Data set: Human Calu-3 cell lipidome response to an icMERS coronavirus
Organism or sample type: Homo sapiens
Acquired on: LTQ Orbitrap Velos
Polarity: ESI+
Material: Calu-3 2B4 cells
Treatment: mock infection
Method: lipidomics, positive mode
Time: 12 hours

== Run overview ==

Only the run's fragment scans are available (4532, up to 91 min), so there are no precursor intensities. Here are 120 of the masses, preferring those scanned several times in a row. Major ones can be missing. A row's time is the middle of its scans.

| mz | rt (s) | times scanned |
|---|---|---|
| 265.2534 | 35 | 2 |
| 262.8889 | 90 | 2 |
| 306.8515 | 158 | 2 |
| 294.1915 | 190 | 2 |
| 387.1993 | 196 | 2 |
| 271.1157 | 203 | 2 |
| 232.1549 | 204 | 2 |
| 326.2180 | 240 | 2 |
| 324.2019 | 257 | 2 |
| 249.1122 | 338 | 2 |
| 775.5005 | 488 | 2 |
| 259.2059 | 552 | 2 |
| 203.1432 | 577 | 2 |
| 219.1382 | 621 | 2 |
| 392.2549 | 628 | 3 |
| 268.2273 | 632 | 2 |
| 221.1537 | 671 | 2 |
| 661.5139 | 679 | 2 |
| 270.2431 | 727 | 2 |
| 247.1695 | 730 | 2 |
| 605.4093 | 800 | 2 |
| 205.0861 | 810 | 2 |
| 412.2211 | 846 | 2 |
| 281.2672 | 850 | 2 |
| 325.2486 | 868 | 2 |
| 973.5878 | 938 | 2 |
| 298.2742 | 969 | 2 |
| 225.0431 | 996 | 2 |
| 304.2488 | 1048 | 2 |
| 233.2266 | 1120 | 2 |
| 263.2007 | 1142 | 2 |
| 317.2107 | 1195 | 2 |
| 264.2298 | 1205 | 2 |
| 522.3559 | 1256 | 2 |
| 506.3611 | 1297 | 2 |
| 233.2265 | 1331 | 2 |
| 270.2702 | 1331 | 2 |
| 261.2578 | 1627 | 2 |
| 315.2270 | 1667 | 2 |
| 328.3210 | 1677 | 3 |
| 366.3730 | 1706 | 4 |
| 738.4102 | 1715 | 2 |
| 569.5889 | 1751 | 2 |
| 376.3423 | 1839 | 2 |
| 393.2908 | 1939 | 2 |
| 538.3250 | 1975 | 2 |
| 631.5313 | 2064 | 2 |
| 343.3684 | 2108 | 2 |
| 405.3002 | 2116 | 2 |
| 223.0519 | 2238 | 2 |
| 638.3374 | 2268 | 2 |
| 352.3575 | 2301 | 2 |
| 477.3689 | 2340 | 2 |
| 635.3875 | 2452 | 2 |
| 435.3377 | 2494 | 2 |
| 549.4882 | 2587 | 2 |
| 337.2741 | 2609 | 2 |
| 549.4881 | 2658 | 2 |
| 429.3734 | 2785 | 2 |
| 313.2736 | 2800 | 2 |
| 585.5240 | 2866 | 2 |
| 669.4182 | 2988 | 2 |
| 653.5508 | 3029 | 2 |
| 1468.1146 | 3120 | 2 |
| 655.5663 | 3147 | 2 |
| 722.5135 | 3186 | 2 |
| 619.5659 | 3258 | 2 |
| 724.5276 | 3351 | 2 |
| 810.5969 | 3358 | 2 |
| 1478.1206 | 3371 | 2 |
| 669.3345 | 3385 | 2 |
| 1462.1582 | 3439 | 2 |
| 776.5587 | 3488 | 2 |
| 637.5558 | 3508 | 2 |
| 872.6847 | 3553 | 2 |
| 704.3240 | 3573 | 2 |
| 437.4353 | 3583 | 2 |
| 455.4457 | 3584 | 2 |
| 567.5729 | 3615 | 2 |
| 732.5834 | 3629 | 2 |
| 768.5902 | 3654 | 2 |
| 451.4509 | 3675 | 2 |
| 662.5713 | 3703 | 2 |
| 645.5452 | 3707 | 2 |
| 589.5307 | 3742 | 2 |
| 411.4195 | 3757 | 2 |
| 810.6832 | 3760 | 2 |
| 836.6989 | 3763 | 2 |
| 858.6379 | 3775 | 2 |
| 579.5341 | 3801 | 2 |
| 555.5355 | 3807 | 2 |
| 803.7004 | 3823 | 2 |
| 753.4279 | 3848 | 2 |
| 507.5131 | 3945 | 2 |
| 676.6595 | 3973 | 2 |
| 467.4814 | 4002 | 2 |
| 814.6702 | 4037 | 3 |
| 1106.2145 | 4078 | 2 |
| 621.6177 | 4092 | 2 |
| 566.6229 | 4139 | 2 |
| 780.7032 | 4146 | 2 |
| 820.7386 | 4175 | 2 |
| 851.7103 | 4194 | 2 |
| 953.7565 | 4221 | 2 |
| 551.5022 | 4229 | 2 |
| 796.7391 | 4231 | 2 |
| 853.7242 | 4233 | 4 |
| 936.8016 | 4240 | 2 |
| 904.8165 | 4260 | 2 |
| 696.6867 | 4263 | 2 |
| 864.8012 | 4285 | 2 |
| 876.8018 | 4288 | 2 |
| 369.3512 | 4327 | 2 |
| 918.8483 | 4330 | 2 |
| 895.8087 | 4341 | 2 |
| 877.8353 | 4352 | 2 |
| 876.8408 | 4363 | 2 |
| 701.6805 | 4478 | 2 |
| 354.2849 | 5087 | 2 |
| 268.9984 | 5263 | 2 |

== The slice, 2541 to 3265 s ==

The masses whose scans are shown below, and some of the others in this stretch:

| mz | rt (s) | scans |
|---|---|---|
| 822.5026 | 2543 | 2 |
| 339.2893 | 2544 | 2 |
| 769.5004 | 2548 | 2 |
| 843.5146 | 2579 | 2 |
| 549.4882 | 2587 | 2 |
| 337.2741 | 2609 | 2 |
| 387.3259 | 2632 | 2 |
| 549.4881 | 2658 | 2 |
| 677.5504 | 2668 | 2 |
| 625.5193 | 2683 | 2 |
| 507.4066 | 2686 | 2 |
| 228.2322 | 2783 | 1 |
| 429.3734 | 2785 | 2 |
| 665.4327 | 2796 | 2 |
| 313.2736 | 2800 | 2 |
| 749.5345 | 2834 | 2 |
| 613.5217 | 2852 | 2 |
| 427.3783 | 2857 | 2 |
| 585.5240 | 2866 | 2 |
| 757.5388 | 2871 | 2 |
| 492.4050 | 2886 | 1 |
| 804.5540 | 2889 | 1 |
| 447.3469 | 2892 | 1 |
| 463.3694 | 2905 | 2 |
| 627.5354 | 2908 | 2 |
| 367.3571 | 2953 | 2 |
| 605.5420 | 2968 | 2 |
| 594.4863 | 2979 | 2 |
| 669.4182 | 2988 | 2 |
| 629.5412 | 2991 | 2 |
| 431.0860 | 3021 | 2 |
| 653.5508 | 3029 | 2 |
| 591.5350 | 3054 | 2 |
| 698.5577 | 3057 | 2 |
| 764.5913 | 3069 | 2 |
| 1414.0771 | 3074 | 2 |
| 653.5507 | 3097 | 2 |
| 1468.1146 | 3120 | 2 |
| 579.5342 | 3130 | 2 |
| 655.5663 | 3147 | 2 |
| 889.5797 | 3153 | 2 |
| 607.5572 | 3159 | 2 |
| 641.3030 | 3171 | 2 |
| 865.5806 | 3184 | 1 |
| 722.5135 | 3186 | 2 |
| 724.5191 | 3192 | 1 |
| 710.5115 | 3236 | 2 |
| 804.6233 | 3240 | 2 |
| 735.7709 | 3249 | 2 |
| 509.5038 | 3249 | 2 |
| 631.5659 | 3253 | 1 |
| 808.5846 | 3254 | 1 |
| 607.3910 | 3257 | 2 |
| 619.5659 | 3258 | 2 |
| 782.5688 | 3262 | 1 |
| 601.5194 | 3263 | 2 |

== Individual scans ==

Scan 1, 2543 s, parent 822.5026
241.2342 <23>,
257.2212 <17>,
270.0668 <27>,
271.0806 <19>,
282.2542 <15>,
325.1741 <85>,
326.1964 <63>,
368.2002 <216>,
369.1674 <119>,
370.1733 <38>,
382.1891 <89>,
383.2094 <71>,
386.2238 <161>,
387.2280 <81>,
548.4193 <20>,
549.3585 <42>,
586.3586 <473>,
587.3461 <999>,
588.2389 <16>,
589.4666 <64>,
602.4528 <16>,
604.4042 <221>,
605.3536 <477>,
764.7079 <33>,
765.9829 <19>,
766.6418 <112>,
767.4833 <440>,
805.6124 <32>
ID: Likely formula C48H69N3O7 ([M+Na]+, ion C48H69N3NaO7+). A better scan would help confirm this. (p = 0.80).
Peaks: 767.4833 = C45H66N3NaO6+• | 587.3461 = C34H48N2NaO5+ | 586.3586 = C31H51N2NaO7+• | 549.3585 = C35H49O5+ | 386.2238 = C25H28N3O+ | 383.2094 = C24H28N2NaO+ | 382.1891 = C23H25N3NaO+ | 326.1964 = C17H28NO5+ | 325.1741 = C14H26N2NaO5+
Candidates for C48H69N3O7 [M+Na]+, with the chance of each: CC(C)(C)c1cc(Cn2c(=O)n(Cc3cc(C(C)(C)C)c(O)c(C(C)(C)C)c3)c(=O)n(Cc3cc(C(C)(C)C)c(O)c(C(C)(C)CO)c3)c2=O)cc(C(C)(C)C)c1O (in silico) (5%) | CC(C)(C)c1cc(Cn2c(=O)n(Cc3cc(C(C)(C)C)c(O)c(C(C)(C)C)c3)c(=O)n(C(O)c3cc(C(C)(C)C)c(O)c(C(C)(C)C)c3)c2=O)cc(C(C)(C)C)c1O (in silico) (3%) | CC(C)(C)c1cc(Cn2c(=O)n(Cc3cc(C(C)(C)C)c(O)c(C(C)(C)C)c3)c(=O)n(Cc3cc(C(C)(C)C)c(O)c(C(C)(C)C)c3O)c2=O)cc(C(C)(C)C)c1O (in silico) (3%) | not listed (89%)

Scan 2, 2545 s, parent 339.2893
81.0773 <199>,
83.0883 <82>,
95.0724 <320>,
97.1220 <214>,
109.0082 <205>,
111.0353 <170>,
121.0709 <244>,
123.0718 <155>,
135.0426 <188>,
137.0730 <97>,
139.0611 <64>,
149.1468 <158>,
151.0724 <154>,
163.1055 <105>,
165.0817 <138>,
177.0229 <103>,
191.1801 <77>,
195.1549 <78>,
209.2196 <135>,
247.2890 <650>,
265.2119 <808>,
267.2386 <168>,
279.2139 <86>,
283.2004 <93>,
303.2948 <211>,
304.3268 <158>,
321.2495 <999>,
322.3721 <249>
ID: Tentative composition C21H39O3+. A better scan would help confirm this. Much of the strong signal is not assigned to this ion.

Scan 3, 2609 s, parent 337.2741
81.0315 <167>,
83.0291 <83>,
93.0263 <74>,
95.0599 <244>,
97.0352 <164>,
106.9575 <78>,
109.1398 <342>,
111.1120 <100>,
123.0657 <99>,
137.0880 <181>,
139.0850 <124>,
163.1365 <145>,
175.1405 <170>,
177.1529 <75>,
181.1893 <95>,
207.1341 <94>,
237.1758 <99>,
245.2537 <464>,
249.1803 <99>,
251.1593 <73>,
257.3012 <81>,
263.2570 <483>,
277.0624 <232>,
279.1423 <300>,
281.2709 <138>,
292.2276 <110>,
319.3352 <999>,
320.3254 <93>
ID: Composition C21H37O3+; not identified further. A better scan would help confirm this. Much of the strong signal is not assigned to this ion.

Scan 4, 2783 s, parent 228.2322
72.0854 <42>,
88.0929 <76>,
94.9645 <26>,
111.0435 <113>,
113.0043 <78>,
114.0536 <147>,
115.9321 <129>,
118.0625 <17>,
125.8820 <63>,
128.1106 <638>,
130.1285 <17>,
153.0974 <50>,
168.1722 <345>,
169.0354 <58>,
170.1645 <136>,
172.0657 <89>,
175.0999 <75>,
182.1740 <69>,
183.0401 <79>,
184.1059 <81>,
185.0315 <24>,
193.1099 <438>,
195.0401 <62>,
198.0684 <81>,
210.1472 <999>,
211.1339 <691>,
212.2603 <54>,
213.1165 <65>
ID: Tentative composition C14H30NO+. Much of the strong signal is not assigned to this ion.

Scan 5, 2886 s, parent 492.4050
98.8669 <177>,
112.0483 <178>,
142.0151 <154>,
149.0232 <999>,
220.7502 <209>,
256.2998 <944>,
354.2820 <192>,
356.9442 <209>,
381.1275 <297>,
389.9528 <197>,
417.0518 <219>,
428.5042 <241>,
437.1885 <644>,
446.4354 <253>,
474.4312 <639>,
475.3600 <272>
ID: Tentative composition C30H54NO4+.

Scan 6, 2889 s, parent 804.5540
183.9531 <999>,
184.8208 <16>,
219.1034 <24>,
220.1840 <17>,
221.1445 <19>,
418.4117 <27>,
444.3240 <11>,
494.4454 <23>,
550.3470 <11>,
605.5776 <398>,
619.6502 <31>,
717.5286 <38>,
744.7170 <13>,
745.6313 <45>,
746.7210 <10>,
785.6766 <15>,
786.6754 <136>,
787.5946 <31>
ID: Tentative composition C46H79NO8P+. A better scan would help confirm this. Much of the strong signal is not assigned to this ion.

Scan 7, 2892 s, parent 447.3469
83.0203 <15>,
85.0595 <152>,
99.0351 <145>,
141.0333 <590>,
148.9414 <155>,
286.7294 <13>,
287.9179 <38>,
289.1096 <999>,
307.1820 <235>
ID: Tentative composition C28H47O4+. A better scan would help confirm this. Much of the strong signal is not assigned to this ion.

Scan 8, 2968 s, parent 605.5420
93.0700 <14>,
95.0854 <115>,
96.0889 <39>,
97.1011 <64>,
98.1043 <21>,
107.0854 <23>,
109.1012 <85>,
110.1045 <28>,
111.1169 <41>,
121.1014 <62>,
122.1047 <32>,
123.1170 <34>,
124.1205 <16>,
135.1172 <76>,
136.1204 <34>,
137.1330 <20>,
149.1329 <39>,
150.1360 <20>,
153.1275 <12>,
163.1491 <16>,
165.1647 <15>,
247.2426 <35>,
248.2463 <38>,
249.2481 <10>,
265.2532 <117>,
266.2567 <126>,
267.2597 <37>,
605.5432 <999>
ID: Low-mass fragments fit 165.1647 C12H21+, 153.1275 C10H17O+, 149.1329 C11H17+, 137.1330 C10H17+, 135.1172 C10H15+, 123.1170 C9H15+, 121.1014 C9H13+, 111.1169 C8H15+, 109.1012 C8H13+, 107.0854 C8H11+, 97.1011 C7H13+, 95.0854 C7H11+, 93.0700 C7H9+. No formula scored well. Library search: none.

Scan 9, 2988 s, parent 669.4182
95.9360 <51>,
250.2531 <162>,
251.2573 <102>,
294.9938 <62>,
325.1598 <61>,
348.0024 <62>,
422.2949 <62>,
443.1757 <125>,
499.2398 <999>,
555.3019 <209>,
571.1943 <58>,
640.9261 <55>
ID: Candidate ion formulas, none certain: C31H61N2O13+ 0.10. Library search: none.

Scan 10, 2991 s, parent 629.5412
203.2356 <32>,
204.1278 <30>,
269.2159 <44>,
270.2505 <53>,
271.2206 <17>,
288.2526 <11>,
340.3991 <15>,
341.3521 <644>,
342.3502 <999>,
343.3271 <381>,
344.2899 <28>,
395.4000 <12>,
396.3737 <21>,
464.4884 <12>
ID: Tentative composition C41H71O4+. The selected precursor is its M+2 isotope peak.

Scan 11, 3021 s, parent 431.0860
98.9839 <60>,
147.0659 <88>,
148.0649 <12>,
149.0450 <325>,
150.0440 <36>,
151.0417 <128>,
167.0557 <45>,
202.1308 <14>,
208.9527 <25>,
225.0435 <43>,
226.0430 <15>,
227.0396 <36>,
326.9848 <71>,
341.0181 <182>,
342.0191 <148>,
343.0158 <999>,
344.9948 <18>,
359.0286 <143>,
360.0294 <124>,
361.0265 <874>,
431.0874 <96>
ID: Reads as metal adduct ion. (p = 0.54)

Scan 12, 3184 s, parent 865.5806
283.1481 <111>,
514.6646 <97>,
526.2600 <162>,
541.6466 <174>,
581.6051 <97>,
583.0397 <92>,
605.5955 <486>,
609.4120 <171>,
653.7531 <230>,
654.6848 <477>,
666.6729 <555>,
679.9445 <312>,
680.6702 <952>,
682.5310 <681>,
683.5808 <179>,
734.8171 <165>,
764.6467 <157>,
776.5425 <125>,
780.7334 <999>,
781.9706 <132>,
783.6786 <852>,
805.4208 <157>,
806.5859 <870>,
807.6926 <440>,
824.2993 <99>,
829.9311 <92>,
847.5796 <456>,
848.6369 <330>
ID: Tentative composition C45H86O13P+. This ion alone may not settle the call. Much of the strong signal is not assigned to this ion.

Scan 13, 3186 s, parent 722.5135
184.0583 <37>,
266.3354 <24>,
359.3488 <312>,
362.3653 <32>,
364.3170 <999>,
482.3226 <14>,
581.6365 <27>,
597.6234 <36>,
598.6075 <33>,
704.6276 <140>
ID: Composition C41H73NO7P+; not identified further. A better scan would help confirm this. Much of the strong signal is not assigned to this ion.

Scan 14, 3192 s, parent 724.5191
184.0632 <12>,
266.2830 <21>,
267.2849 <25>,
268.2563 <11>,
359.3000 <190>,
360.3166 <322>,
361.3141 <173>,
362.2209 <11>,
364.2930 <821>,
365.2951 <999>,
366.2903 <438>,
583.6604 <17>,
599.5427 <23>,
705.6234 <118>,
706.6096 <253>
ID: Tentative composition C41H73NO7P+. The selected precursor is its M+2 isotope peak.

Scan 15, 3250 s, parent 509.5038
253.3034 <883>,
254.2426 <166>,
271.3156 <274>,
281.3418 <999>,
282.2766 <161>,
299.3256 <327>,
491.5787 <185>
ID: Composition C32H65N2O2+; not identified further. A better scan would help confirm this. Much of the strong signal is not assigned to this ion.

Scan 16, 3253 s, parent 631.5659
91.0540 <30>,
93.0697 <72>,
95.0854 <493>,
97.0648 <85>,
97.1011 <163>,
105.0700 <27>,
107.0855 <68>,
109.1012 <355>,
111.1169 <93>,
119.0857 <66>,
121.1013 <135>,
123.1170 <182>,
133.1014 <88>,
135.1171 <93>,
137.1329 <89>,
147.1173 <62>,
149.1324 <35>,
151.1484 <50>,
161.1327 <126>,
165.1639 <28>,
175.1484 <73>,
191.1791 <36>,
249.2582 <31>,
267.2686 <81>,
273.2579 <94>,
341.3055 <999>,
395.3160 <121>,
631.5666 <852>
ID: Likely formula C41H76O5 ([M+H-H2O]+, ion C41H75O4+). (p = 0.91). Likely class: Glycerolipids.
Peaks: 631.5666 = precursor | 395.3160 = C24H43O4+ | 341.3055 = C21H41O3+ | 273.2579 = C20H33+ | 267.2686 = C18H35O+ | 175.1484 = C13H19+ | 161.1327 = C12H17+ | 151.1484 = C11H19+ | 147.1173 = C11H15+ | 137.1329 = C10H17+ | 135.1171 = C10H15+ | 133.1014 = C10H13+ | 123.1170 = C9H15+ | 121.1013 = C9H13+ | 119.0857 = C9H11+ | 111.1169 = C8H15+ | 109.1012 = C8H13+ | 107.0855 = C8H11+ | 97.1011 = C7H13+ | 97.0648 = C6H9O+ | 95.0854 = C7H11+ | 93.0697 = C7H9+

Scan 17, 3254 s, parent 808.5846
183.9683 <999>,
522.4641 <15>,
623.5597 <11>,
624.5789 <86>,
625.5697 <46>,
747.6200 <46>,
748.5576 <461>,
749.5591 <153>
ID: Tentative composition C46H83NO8P+. A better scan would help confirm this. Much of the strong signal is not assigned to this ion.

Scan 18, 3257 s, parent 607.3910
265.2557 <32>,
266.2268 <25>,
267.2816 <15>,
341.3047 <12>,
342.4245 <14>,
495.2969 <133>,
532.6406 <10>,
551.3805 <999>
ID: Tentative composition C38H56O4P+. A better scan would help confirm this. Much of the strong signal is not assigned to this ion.

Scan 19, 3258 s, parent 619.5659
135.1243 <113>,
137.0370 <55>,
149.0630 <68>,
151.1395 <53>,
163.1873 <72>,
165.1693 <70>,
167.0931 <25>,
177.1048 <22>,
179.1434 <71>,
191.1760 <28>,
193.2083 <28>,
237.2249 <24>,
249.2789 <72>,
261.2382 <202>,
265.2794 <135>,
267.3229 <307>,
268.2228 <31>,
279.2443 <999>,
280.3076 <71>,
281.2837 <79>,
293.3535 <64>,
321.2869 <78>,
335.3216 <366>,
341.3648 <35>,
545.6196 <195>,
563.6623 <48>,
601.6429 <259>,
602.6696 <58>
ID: Composition C40H75O4+; not identified further. A better scan would help confirm this.

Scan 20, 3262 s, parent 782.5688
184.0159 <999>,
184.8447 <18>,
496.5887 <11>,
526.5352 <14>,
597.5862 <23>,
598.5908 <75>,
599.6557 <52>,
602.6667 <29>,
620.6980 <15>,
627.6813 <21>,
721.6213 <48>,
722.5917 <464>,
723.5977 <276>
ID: Probably PC 36:4, C44H80NO8P, as [M+H]+. A better scan would help confirm this. (p = 0.79).
Peaks: 184.0159 = C7H7NO3P+

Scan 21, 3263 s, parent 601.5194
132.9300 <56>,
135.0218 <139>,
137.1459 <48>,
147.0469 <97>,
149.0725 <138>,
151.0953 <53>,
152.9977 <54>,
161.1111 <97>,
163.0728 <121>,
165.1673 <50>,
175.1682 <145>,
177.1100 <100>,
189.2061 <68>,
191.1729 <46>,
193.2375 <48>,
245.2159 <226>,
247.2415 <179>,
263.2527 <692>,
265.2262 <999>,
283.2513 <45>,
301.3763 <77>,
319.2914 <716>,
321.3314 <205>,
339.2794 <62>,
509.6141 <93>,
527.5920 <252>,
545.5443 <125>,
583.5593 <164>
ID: Tentative composition C39H69O4+. A better scan would help confirm this. Much of the strong signal is not assigned to this ion.

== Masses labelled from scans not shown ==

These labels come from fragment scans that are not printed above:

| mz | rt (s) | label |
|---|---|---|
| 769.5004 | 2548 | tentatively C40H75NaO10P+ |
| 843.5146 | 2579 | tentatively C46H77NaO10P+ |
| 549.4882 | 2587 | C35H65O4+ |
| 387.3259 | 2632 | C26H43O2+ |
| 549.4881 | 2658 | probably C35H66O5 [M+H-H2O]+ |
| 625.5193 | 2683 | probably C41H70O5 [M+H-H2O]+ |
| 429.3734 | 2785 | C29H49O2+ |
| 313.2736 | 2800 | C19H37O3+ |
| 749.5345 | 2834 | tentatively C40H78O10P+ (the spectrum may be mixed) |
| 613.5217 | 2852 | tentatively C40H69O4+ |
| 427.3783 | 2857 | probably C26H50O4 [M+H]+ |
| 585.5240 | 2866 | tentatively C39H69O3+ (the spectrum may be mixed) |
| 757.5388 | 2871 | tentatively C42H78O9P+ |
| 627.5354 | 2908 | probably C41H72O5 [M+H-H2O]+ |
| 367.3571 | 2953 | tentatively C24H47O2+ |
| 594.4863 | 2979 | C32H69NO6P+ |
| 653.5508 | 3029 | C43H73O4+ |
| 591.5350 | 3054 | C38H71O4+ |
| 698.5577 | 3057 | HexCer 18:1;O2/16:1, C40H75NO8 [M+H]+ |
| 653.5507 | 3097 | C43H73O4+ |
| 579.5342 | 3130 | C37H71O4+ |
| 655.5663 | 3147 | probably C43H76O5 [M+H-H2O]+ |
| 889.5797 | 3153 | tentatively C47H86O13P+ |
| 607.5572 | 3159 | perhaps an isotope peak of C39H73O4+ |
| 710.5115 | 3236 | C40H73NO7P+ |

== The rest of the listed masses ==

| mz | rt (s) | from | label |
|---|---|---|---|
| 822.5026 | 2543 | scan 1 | probably C48H69N3O7 [M+Na]+ |
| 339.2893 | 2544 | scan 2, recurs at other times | tentatively C21H39O3+ (the spectrum may be mixed) (perhaps background, or a peak's tail) |
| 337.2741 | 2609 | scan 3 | probably C21H37O3+ (the spectrum may be mixed) |
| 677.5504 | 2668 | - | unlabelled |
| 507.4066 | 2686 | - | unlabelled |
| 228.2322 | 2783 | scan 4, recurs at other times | tentatively C14H30NO+ (the spectrum may be mixed) (perhaps background, or a peak's tail) |
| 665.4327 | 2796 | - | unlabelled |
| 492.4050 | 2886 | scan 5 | tentatively C30H54NO4+ |
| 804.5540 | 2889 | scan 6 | tentatively C46H79NO8P+ (the spectrum may be mixed) |
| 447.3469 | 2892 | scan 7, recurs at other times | tentatively C28H47O4+ (the spectrum may be mixed) (perhaps background, or a peak's tail) |
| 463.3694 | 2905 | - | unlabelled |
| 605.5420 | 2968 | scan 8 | unlabelled |
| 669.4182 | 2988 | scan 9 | unlabelled |
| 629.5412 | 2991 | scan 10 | perhaps an isotope peak of C41H71O4+ |
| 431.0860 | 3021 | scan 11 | probably a metal adduct ion |
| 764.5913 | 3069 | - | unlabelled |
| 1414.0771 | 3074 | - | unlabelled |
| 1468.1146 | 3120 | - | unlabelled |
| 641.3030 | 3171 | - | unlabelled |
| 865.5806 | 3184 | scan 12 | tentatively C45H86O13P+ (the spectrum may be mixed) |
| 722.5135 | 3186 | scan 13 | probably C41H73NO7P+ (the spectrum may be mixed) |
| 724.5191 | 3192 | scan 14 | perhaps an isotope peak of C41H73NO7P+ |
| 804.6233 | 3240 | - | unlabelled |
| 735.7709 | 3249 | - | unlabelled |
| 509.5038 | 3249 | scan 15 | probably C32H65N2O2+ (the spectrum may be mixed) |
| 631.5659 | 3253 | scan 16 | probably C41H76O5 [M+H-H2O]+ |
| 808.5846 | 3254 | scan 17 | tentatively C46H83NO8P+ (the spectrum may be mixed) |
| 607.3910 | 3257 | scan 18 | tentatively C38H56O4P+ (the spectrum may be mixed) |
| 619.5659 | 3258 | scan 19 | probably C40H75O4+ |
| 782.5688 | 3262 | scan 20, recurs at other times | likely PC 36:4, C44H80NO8P [M+H]+ (perhaps background, or a peak's tail) |
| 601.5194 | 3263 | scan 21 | tentatively C39H69O4+ (the spectrum may be mixed) |